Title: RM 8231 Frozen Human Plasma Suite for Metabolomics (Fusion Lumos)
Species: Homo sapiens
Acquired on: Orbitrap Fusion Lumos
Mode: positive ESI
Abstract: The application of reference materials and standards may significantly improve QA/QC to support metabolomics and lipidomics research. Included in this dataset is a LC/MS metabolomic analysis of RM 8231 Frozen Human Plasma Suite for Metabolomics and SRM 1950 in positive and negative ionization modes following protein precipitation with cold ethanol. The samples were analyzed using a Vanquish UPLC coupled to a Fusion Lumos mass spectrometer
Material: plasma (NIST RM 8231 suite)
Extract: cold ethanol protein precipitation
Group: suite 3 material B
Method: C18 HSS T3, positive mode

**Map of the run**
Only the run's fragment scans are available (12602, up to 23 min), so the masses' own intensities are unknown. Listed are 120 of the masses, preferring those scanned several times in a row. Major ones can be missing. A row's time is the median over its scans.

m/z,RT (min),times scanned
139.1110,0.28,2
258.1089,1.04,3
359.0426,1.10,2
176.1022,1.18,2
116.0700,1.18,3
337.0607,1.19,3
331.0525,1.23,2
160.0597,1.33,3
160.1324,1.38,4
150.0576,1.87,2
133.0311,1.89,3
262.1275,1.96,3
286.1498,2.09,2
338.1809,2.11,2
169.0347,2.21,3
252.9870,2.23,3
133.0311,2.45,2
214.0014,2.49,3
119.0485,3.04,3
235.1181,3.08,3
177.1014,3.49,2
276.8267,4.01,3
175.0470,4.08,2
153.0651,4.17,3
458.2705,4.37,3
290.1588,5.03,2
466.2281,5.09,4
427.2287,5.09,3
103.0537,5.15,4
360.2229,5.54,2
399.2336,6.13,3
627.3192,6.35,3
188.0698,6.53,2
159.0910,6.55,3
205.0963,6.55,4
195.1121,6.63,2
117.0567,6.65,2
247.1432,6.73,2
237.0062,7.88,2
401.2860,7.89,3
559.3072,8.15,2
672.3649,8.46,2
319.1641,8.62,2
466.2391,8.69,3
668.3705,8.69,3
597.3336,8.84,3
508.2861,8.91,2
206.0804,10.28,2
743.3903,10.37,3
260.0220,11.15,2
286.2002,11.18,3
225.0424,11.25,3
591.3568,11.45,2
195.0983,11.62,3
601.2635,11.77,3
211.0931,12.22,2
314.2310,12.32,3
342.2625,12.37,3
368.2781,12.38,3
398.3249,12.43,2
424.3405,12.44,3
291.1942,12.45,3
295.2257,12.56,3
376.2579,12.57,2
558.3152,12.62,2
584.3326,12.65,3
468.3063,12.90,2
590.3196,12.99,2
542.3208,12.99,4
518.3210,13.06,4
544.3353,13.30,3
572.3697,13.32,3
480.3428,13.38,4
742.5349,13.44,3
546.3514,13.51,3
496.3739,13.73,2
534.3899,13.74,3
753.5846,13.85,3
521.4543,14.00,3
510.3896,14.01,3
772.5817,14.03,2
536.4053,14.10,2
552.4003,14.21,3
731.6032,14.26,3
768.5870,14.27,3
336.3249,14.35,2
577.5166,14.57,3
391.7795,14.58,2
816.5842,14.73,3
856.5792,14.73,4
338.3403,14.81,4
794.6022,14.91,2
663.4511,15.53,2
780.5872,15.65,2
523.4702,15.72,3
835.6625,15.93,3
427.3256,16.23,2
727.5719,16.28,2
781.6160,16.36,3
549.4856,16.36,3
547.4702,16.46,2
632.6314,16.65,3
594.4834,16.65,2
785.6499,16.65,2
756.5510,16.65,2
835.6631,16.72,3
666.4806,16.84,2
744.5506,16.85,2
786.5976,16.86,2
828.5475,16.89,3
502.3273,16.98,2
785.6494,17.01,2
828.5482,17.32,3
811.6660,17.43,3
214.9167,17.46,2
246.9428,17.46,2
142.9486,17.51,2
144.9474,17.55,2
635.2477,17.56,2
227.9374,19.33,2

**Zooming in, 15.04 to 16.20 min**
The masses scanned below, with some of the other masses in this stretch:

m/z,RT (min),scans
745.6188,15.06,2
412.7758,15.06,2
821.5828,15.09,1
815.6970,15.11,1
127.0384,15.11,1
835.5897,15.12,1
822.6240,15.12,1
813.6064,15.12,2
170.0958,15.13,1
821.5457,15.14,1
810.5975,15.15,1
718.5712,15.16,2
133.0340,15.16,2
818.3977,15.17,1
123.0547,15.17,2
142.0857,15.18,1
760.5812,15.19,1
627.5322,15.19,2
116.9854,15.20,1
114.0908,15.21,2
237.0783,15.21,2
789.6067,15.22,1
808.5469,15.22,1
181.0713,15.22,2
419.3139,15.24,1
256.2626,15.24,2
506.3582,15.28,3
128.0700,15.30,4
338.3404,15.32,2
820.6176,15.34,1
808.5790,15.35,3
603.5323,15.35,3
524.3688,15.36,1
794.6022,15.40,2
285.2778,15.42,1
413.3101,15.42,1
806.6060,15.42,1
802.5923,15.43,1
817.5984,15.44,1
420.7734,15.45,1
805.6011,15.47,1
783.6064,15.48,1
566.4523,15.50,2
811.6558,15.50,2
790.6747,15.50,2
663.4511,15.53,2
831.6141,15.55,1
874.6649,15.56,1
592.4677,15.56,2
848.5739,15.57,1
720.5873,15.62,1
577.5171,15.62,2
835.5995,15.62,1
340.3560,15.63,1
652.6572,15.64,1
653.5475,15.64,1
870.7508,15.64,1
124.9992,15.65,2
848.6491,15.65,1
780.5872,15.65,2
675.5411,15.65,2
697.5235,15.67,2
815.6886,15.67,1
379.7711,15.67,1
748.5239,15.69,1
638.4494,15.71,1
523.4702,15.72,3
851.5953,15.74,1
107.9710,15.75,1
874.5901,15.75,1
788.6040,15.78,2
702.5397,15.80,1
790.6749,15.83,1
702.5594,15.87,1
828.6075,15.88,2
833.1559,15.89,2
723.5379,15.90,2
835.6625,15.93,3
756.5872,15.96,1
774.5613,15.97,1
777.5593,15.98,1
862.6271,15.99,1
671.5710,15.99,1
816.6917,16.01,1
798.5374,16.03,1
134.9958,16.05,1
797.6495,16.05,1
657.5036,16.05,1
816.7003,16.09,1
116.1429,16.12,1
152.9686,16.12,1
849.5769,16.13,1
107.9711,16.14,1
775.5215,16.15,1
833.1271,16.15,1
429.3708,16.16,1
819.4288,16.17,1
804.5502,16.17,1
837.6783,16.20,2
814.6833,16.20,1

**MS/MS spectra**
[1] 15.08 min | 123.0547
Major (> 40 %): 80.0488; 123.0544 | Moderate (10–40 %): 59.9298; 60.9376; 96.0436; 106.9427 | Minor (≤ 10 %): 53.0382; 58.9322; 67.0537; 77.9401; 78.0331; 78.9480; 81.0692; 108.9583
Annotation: Nicotinamide, NC(=O)c1cccnc1; C6H6N2O, [M+H]+. No standard was run. Confidence 0.96. Class: Pyridines and derivatives.
Structure candidates for C6H6N2O [M+H]+, most likely first: Nicotinamide, NC(=O)c1cccnc1 96%; none of these 4%
Peak assignments: m/z 53.0382 C4H5+; m/z 67.0537 C5H7+; m/z 78.0331 C5H4N+; m/z 80.0488 C5H6N+; m/z 96.0436 C5H6NO+; m/z 123.0544 C6H7N2O+ (precursor)

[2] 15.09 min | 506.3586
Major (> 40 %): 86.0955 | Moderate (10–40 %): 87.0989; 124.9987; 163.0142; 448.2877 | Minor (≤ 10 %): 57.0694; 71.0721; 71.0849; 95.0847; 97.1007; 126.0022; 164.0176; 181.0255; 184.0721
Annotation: The ion is C26H53NO6P+. Confidence 0.97. Class: Glycerophospholipids.
Peak assignments: m/z 57.0694 C4H9+; m/z 71.0849 C5H11+; m/z 86.0955 C5H12N+; m/z 95.0847 C7H11+; m/z 97.1007 C7H13+; m/z 124.9987 C2H6O4P+; m/z 163.0142 C5H8O4P+; m/z 181.0255 C5H10O5P+; m/z 184.0721 C5H15NO4P+

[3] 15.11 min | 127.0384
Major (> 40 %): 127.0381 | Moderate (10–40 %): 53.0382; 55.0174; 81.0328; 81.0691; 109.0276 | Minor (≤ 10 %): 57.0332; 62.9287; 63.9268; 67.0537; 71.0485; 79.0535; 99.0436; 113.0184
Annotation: The ion is C6H7O3+. Confidence 0.99.
Peak assignments: m/z 53.0382 C4H5+; m/z 55.0174 C3H3O+; m/z 57.0332 C3H5O+; m/z 71.0485 C4H7O+; m/z 81.0328 C5H5O+; m/z 99.0436 C5H7O2+; m/z 109.0276 C6H5O2+; m/z 127.0381 C6H7O3+ (precursor)

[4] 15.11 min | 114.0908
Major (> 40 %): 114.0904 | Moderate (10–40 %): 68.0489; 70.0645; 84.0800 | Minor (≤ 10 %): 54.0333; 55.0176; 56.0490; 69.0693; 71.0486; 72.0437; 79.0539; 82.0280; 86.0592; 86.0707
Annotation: The ion is C6H12NO+. Confidence 1.00.
Peak assignments: m/z 54.0333 C3H4N+; m/z 55.0176 C3H3O+; m/z 56.0490 C3H6N+; m/z 68.0489 C4H6N+; m/z 69.0693 C5H9+; m/z 70.0645 C4H8N+; m/z 71.0486 C4H7O+; m/z 72.0437 C3H6NO+; m/z 79.0539 C6H7+; m/z 84.0800 C5H10N+; m/z 86.0592 C4H8NO+; m/z 114.0904 C6H12NO+ (precursor)

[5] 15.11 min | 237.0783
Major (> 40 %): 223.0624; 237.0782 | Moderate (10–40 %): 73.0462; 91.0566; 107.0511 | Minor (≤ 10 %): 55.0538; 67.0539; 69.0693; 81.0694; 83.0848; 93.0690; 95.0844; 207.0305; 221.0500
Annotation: Likely siloxane background ion. Confidence 0.95.

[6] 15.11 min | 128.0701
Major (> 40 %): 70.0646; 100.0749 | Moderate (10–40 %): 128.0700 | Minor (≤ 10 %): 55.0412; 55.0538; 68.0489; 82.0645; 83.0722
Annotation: The ion is C6H10NO2+. Confidence 0.99.
Structure candidates for C6H9NO2 [M+H]+, most likely first: 5,6,7,7a-tetrahydro-3H-pyrrolo[1,2-c][1,3]oxazol-1-one, O=C1OCN2CCCC12 21%; none of these 79%
Peak assignments: m/z 70.0646 C4H8N+; m/z 82.0645 C5H8N+; m/z 100.0749 C5H10NO+; m/z 128.0700 C6H10NO2+ (precursor)

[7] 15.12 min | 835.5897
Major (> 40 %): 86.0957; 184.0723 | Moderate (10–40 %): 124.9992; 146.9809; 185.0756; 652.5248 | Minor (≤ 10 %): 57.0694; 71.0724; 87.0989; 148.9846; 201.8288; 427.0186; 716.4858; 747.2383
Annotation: Small ions: 86.0957 C5H12N+, 57.0694 C4H9+. Formula: undetermined. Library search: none.

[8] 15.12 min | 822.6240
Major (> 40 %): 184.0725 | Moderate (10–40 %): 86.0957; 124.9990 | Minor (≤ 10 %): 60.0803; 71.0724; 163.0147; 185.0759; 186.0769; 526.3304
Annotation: Tentatively the lipid PC O-40:6 (C48H86NO7P, [M+H]+). What was isolated is the M+2 isotope of that ion. Confidence 0.54.

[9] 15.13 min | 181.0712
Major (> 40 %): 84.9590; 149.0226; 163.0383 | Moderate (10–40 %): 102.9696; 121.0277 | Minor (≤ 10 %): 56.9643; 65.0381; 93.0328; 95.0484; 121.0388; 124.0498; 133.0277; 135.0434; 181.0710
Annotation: Ion formula probably C7H9N4O2+. This scan alone may not settle the call.

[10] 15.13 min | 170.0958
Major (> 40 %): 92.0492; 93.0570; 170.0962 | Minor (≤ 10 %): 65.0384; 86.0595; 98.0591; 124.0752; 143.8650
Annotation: The ion is C12H12N+. Confidence 1.00. Class: Benzene and substituted derivatives.
Peak assignments: m/z 65.0384 C5H5+; m/z 92.0492 C6H6N+; m/z 93.0570 C6H7N+•; m/z 170.0962 C12H12N+ (precursor)

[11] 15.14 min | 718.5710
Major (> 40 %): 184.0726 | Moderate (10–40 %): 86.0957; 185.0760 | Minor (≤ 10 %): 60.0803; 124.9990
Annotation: [M+H]+ of PC O-32:1, C40H80NO7P (rule-based lipid annotation). Only the total of carbons and double bonds is known.
Peak assignments: m/z 86.0957 C5H12N+; m/z 124.9990 C2H6O4P+; m/z 184.0726 C5H15NO4P+

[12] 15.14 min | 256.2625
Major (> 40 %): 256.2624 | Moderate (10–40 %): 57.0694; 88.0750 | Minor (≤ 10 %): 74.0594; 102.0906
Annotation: [M+H]+ of C16H33NO; a weak lead is Palmitamide, CCCCCCCCCCCCCCCC(N)=O or something close to it. Confidence 0.61.
Structure candidates for C16H33NO [M+H]+, most likely first: Palmitamide, CCCCCCCCCCCCCCCC(N)=O 48%; 4-Dodecylmorpholine, CCCCCCCCCCCCN1CCOCC1 25%; 4-(9,9-dimethyldecyl)morpholine, CC(C)(C)CCCCCCCCN1CCOCC1 4%; none of these 23%
Peak assignments: m/z 57.0694 C4H9+; m/z 74.0594 C3H8NO+; m/z 88.0750 C4H10NO+; m/z 102.0906 C5H12NO+; m/z 256.2624 C16H34NO+ (precursor)

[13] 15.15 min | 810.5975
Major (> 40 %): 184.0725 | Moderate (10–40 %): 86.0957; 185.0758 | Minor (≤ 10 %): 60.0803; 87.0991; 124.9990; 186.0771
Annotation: Lipid: PC 38:4 (C46H84NO8P, [M+H]+). Sum composition; the individual chains are not resolved.
Peak assignments: m/z 86.0957 C5H12N+; m/z 124.9990 C2H6O4P+; m/z 184.0725 C5H15NO4P+

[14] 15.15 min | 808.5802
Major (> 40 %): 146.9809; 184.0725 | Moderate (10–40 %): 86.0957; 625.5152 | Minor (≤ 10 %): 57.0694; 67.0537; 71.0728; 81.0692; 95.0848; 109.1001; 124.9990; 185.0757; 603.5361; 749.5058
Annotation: Ion formula probably C44H84NNaO8P+. Confidence 0.52.
Peak assignments: m/z 81.0692 C6H9+; m/z 86.0957 C5H12N+; m/z 95.0848 C7H11+; m/z 109.1001 C8H13+; m/z 146.9809 C2H5NaO4P+; m/z 625.5152 C41H69O4+

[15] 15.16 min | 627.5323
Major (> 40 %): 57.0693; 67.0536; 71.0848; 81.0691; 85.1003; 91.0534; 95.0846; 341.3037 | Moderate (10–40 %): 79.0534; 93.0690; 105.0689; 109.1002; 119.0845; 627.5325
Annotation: Ion formula probably C41H71O4+. Confidence 0.51.
Peak assignments: m/z 57.0693 C4H9+; m/z 67.0536 C5H7+; m/z 71.0848 C5H11+; m/z 79.0534 C6H7+; m/z 81.0691 C6H9+; m/z 85.1003 C6H13+; m/z 91.0534 C7H7+; m/z 93.0690 C7H9+; m/z 95.0846 C7H11+; m/z 105.0689 C8H9+; m/z 109.1002 C8H13+; m/z 119.0845 C9H11+; m/z 627.5325 C41H71O4+ (precursor)

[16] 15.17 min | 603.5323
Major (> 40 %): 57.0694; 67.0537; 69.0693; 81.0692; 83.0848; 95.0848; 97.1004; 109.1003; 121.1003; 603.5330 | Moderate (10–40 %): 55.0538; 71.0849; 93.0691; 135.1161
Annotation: C39H71O4+; most likely C39H72O5 as [M+H-H2O]+. No structure assigned. Confidence 0.95. Class: Glycerolipids.
Peak assignments: m/z 55.0538 C4H7+; m/z 57.0694 C4H9+; m/z 67.0537 C5H7+; m/z 69.0693 C5H9+; m/z 71.0849 C5H11+; m/z 81.0692 C6H9+; m/z 83.0848 C6H11+; m/z 93.0691 C7H9+; m/z 95.0848 C7H11+; m/z 97.1004 C7H13+; m/z 109.1003 C8H13+; m/z 121.1003 C9H13+; m/z 135.1161 C10H15+; m/z 603.5330 C39H71O4+ (precursor)

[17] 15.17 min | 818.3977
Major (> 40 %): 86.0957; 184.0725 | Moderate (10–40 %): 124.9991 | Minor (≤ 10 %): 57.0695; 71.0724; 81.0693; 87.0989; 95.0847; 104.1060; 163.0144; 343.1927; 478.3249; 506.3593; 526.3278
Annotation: Small ions: 104.1060 C5H14NO+, 86.0957 C5H12N+. Formula: undetermined. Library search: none.

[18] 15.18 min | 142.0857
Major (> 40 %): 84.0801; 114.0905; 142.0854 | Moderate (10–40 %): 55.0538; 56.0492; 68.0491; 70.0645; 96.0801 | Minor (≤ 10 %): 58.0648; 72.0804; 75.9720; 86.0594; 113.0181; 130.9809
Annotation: The ion is C7H12NO2+. Confidence 1.00.
Peak assignments: m/z 55.0538 C4H7+; m/z 56.0492 C3H6N+; m/z 58.0648 C3H8N+; m/z 68.0491 C4H6N+; m/z 70.0645 C4H8N+; m/z 72.0804 C4H10N+; m/z 84.0801 C5H10N+; m/z 86.0594 C4H8NO+; m/z 96.0801 C6H10N+; m/z 114.0905 C6H12NO+; m/z 142.0854 C7H12NO2+ (precursor)

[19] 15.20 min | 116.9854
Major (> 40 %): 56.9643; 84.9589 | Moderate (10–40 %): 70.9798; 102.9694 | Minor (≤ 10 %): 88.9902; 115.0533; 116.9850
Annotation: Likely inorganic or metal-containing ion. Confidence 0.80.

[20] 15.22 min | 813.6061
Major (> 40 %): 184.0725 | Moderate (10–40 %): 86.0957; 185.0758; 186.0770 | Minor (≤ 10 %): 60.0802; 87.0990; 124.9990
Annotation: Ion formula probably C43H87N2NaO8P+. This ion alone may not settle the call. Confidence 0.83.
Peak assignments: m/z 60.0802 C3H10N+; m/z 86.0957 C5H12N+

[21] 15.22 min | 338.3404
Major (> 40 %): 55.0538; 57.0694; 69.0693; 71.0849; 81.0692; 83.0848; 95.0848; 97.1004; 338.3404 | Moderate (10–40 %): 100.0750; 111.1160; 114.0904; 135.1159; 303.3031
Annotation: C22H44NO+; most likely C22H43NO as [M+H]+. No structure assigned. Confidence 0.93. Class: Fatty Acyls.
Peak assignments: m/z 55.0538 C4H7+; m/z 57.0694 C4H9+; m/z 69.0693 C5H9+; m/z 71.0849 C5H11+; m/z 81.0692 C6H9+; m/z 83.0848 C6H11+; m/z 95.0848 C7H11+; m/z 97.1004 C7H13+; m/z 100.0750 C5H10NO+; m/z 111.1160 C8H15+; m/z 114.0904 C6H12NO+; m/z 135.1159 C10H15+; m/z 303.3031 C22H39+; m/z 338.3404 C22H44NO+ (precursor)

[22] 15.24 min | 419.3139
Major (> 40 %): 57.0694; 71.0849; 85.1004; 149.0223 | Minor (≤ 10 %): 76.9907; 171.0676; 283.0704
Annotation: Candidate ion formulas, none certain: C26H43O4+, score 0.87. Top candidate: [M+H]+ of C26H42O4. Assuming C26H43O4+: fragments: 149.0223 C8H5O3+, 85.1004 C6H13+, 71.0849 C5H11+, 57.0694 C4H9+. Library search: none.

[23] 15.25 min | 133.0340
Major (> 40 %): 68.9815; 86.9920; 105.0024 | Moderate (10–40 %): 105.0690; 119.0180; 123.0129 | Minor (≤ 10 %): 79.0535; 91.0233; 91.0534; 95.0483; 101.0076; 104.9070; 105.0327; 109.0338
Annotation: Probably not a sample metabolite as such: magnesium adduct ion, MgC3H9O4+. Confidence 0.97.

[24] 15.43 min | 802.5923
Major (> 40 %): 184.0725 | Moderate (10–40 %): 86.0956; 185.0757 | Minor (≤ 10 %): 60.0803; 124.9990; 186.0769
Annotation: Probably PC 36:2;O, C44H84NO9P, as [M+H]+. This scan alone may not settle the call. Confidence 0.84.
Peak assignments: m/z 86.0956 C5H12N+; m/z 124.9990 C2H6O4P+; m/z 184.0725 C5H15NO4P+

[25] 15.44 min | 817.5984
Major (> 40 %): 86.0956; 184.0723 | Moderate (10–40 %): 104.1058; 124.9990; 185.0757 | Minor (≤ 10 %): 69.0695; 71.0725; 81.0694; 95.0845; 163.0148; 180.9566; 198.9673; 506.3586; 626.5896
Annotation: Small ions: 104.1058 C5H14NO+, 95.0845 C7H11+, 86.0956 C5H12N+, 81.0694 C6H9+, 69.0695 C5H9+. Formula: undetermined. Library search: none.

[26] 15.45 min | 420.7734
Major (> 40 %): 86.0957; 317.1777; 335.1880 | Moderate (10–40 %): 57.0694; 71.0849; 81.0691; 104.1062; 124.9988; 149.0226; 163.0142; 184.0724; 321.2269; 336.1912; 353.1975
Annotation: Small ions: 104.1062 C5H14NO+, 86.0957 C5H12N+, 81.0691 C6H9+, 71.0849 C5H11+, 57.0694 C4H9+. Commonly read as 104.1062 (choline), though other structures fit. Formula: undetermined. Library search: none.

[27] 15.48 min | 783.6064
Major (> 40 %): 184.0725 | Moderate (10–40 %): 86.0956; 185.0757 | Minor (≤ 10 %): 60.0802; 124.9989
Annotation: Ion formula probably C45H85NO7P+. What was isolated is the M+1 isotope of that ion. Confidence 0.82.

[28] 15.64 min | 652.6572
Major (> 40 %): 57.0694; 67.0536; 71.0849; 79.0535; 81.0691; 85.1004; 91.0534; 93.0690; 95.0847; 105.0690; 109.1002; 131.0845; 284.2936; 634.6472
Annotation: Tentatively the lipid Cer 42:0;O2 (C42H85NO3, [M+H]+). Confidence 0.68.
Peak assignments: m/z 57.0694 C4H9+; m/z 67.0536 C5H7+; m/z 71.0849 C5H11+; m/z 79.0535 C6H7+; m/z 81.0691 C6H9+; m/z 85.1004 C6H13+; m/z 91.0534 C7H7+; m/z 93.0690 C7H9+; m/z 95.0847 C7H11+; m/z 105.0690 C8H9+; m/z 109.1002 C8H13+; m/z 131.0845 C10H11+; m/z 284.2936 C18H38NO+

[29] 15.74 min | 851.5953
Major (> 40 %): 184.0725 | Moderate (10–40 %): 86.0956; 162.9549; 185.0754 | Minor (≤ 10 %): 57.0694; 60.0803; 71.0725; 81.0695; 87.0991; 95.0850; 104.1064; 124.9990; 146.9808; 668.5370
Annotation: Ion formula probably C46H86NNaO9P+. What was isolated is the M+1 isotope of that ion. Confidence 0.52.

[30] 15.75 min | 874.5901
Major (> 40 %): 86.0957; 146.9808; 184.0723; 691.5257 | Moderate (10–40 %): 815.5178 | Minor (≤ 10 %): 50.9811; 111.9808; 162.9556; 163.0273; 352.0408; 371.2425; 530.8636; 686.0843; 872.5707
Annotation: Ion formula probably C48H86NNaO9P+. This ion alone may not settle the call. Confidence 0.72.
Peak assignments: m/z 86.0957 C5H12N+; m/z 146.9808 C2H5NaO4P+; m/z 691.5257 C45H71O5+

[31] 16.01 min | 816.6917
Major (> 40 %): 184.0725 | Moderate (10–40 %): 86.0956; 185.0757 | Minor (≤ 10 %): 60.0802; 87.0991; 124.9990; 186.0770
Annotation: Ion formula probably C46H95N3O6P+. This ion alone may not settle the call. Confidence 0.52.
Peak assignments: m/z 86.0956 C5H12N+; m/z 124.9990 C2H6O4P+; m/z 184.0725 C5H15NO4P+

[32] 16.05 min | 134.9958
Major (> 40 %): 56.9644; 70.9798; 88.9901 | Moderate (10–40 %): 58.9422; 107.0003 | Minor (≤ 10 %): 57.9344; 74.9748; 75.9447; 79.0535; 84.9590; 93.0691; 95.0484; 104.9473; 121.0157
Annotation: Probably not a sample metabolite as such: calcium adduct ion, CaC2H7O4+. Confidence 0.93.

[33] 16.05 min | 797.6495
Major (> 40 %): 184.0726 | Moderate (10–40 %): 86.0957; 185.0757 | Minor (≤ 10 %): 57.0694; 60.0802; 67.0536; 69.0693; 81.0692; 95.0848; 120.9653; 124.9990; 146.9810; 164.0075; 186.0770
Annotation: [M+H]+ of SM 41:3;O2, C46H89N2O6P. This scan alone may not settle the call. Confidence 0.91.
Peak assignments: m/z 57.0694 C4H9+; m/z 69.0693 C5H9+; m/z 81.0692 C6H9+; m/z 86.0957 C5H12N+; m/z 95.0848 C7H11+; m/z 124.9990 C2H6O4P+; m/z 184.0726 C5H15NO4P+

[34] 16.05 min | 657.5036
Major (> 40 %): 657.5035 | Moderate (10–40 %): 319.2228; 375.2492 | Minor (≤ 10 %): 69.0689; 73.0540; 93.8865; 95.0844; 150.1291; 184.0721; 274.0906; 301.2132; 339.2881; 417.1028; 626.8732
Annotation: Ion formula probably C39H70NaO6+.
Peak assignments: m/z 69.0689 C5H9+; m/z 95.0844 C7H11+; m/z 301.2132 C20H29O2+; m/z 319.2228 C18H32NaO3+; m/z 375.2492 C23H35O4+; m/z 657.5035 C39H70NaO6+ (precursor)

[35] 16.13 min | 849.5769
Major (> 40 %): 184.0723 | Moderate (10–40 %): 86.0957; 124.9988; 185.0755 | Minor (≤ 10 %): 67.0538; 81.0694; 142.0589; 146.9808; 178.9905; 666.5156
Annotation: Ion formula probably C48H83NO9P+. What was isolated is the M+1 isotope of that ion. Confidence 0.50.

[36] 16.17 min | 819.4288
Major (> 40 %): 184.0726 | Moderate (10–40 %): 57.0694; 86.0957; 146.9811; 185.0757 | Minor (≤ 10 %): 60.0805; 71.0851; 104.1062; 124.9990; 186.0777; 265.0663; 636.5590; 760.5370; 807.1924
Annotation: Small ions: 86.0957 C5H12N+, 57.0694 C4H9+. Formula: undetermined. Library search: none.

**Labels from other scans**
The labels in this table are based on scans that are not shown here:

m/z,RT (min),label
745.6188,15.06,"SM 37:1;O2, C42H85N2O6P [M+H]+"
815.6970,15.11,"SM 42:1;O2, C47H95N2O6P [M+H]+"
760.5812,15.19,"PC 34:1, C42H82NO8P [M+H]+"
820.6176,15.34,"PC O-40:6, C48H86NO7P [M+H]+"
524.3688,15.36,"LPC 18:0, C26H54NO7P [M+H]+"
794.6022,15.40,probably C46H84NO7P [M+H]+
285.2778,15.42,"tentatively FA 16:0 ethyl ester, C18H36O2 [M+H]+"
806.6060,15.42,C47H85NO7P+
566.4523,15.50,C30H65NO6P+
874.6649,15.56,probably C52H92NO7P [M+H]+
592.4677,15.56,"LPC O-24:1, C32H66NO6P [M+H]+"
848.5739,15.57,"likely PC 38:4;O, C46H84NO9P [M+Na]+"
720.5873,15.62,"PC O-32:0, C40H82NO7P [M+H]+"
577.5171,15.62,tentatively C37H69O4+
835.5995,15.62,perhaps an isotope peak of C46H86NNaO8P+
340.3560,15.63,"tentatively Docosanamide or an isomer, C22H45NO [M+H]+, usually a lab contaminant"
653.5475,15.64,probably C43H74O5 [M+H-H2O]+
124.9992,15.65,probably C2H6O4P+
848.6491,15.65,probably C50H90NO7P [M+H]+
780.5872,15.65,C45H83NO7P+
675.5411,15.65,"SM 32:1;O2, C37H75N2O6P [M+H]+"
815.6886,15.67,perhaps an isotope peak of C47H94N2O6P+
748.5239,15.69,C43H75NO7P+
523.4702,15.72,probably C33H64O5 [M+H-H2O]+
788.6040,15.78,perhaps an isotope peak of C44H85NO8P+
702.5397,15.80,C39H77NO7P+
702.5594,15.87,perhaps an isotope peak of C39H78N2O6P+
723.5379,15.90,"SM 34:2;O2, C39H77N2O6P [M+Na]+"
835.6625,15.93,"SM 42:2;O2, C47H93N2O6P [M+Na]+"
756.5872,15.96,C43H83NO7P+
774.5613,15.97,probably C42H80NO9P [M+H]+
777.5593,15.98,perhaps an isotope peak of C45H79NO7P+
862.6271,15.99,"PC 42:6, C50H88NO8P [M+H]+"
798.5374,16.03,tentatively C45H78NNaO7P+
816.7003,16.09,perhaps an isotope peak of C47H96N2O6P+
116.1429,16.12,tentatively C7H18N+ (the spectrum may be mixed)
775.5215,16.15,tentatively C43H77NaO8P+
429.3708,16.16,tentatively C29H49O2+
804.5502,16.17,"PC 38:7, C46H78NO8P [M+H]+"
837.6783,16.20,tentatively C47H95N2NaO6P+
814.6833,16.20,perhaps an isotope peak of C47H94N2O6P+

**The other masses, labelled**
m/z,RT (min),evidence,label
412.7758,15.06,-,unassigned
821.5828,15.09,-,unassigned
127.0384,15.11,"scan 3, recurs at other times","C6H7O3+ (perhaps background, or a peak's tail)"
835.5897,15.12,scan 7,unassigned
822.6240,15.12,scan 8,perhaps an isotope peak of C48H87NO7P+
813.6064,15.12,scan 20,tentatively C43H87N2NaO8P+
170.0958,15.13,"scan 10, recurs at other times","C12H12N+ (perhaps background, or a peak's tail)"
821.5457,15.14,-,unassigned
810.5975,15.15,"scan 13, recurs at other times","PC 38:4, C46H84NO8P [M+H]+ (perhaps background, or a peak's tail)"
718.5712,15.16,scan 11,"PC O-32:1, C40H80NO7P [M+H]+"
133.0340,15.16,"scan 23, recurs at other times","probably a magnesium adduct ion (perhaps background, or a peak's tail)"
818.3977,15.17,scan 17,unassigned
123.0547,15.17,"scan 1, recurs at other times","Nicotinamide, C6H6N2O [M+H]+ (perhaps background, or a peak's tail)"
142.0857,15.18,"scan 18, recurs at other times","C7H12NO2+ (perhaps background, or a peak's tail)"
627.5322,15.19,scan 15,tentatively C41H71O4+
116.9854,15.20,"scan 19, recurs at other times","probably an inorganic or metal-containing ion (perhaps background, or a peak's tail)"
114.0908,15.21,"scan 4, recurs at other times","C6H12NO+ (perhaps background, or a peak's tail)"
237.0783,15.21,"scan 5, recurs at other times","probably a siloxane background ion (perhaps background, or a peak's tail)"
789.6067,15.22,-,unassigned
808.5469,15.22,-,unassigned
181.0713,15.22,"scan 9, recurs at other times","tentatively C7H9N4O2+ (perhaps background, or a peak's tail)"
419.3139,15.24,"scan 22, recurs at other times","unassigned (perhaps background, or a peak's tail)"
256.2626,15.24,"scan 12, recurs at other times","tentatively Palmitamide or an isomer, C16H33NO [M+H]+, usually a lab contaminant (perhaps background, or a peak's tail)"
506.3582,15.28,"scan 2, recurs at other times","C26H53NO6P+ (perhaps background, or a peak's tail)"
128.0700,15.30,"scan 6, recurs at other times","C6H10NO2+ (perhaps background, or a peak's tail)"
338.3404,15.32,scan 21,probably C22H43NO [M+H]+
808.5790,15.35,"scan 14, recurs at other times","tentatively C44H84NNaO8P+ (perhaps background, or a peak's tail)"
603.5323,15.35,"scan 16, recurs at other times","probably C39H72O5 [M+H-H2O]+ (perhaps background, or a peak's tail)"
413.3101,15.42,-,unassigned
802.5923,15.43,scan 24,"likely PC 36:2;O, C44H84NO9P [M+H]+"
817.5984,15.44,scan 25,unassigned
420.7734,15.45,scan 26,unassigned
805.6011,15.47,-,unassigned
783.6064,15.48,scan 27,perhaps an isotope peak of C45H85NO7P+
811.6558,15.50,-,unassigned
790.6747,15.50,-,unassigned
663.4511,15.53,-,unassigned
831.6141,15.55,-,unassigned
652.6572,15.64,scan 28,"tentatively Cer 42:0;O2, C42H85NO3 [M+H]+"
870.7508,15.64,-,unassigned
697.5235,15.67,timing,probably [M+Na]+ of the molecule that gives 675.5411 (SM 32:1;O2)
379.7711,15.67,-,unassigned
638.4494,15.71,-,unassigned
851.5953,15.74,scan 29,perhaps an isotope peak of C46H86NNaO9P+
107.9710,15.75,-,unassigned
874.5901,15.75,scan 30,tentatively C48H86NNaO9P+
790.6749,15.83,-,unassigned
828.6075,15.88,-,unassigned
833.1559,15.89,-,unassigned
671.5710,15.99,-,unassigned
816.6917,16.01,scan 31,tentatively C46H95N3O6P+
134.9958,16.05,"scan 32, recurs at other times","probably a calcium adduct ion (perhaps background, or a peak's tail)"
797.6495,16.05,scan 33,"likely SM 41:3;O2, C46H89N2O6P [M+H]+"
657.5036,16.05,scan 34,tentatively C39H70NaO6+
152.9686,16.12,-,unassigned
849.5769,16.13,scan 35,perhaps an isotope peak of C48H83NO9P+
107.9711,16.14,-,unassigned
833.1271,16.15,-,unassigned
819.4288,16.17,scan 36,unassigned

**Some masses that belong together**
- At 15.65 min, 2 masses probably come from one molecule, SM 32:1;O2 (C37H75N2O6P): 675.5411 [M+H]+ and 697.5235 [M+Na]+.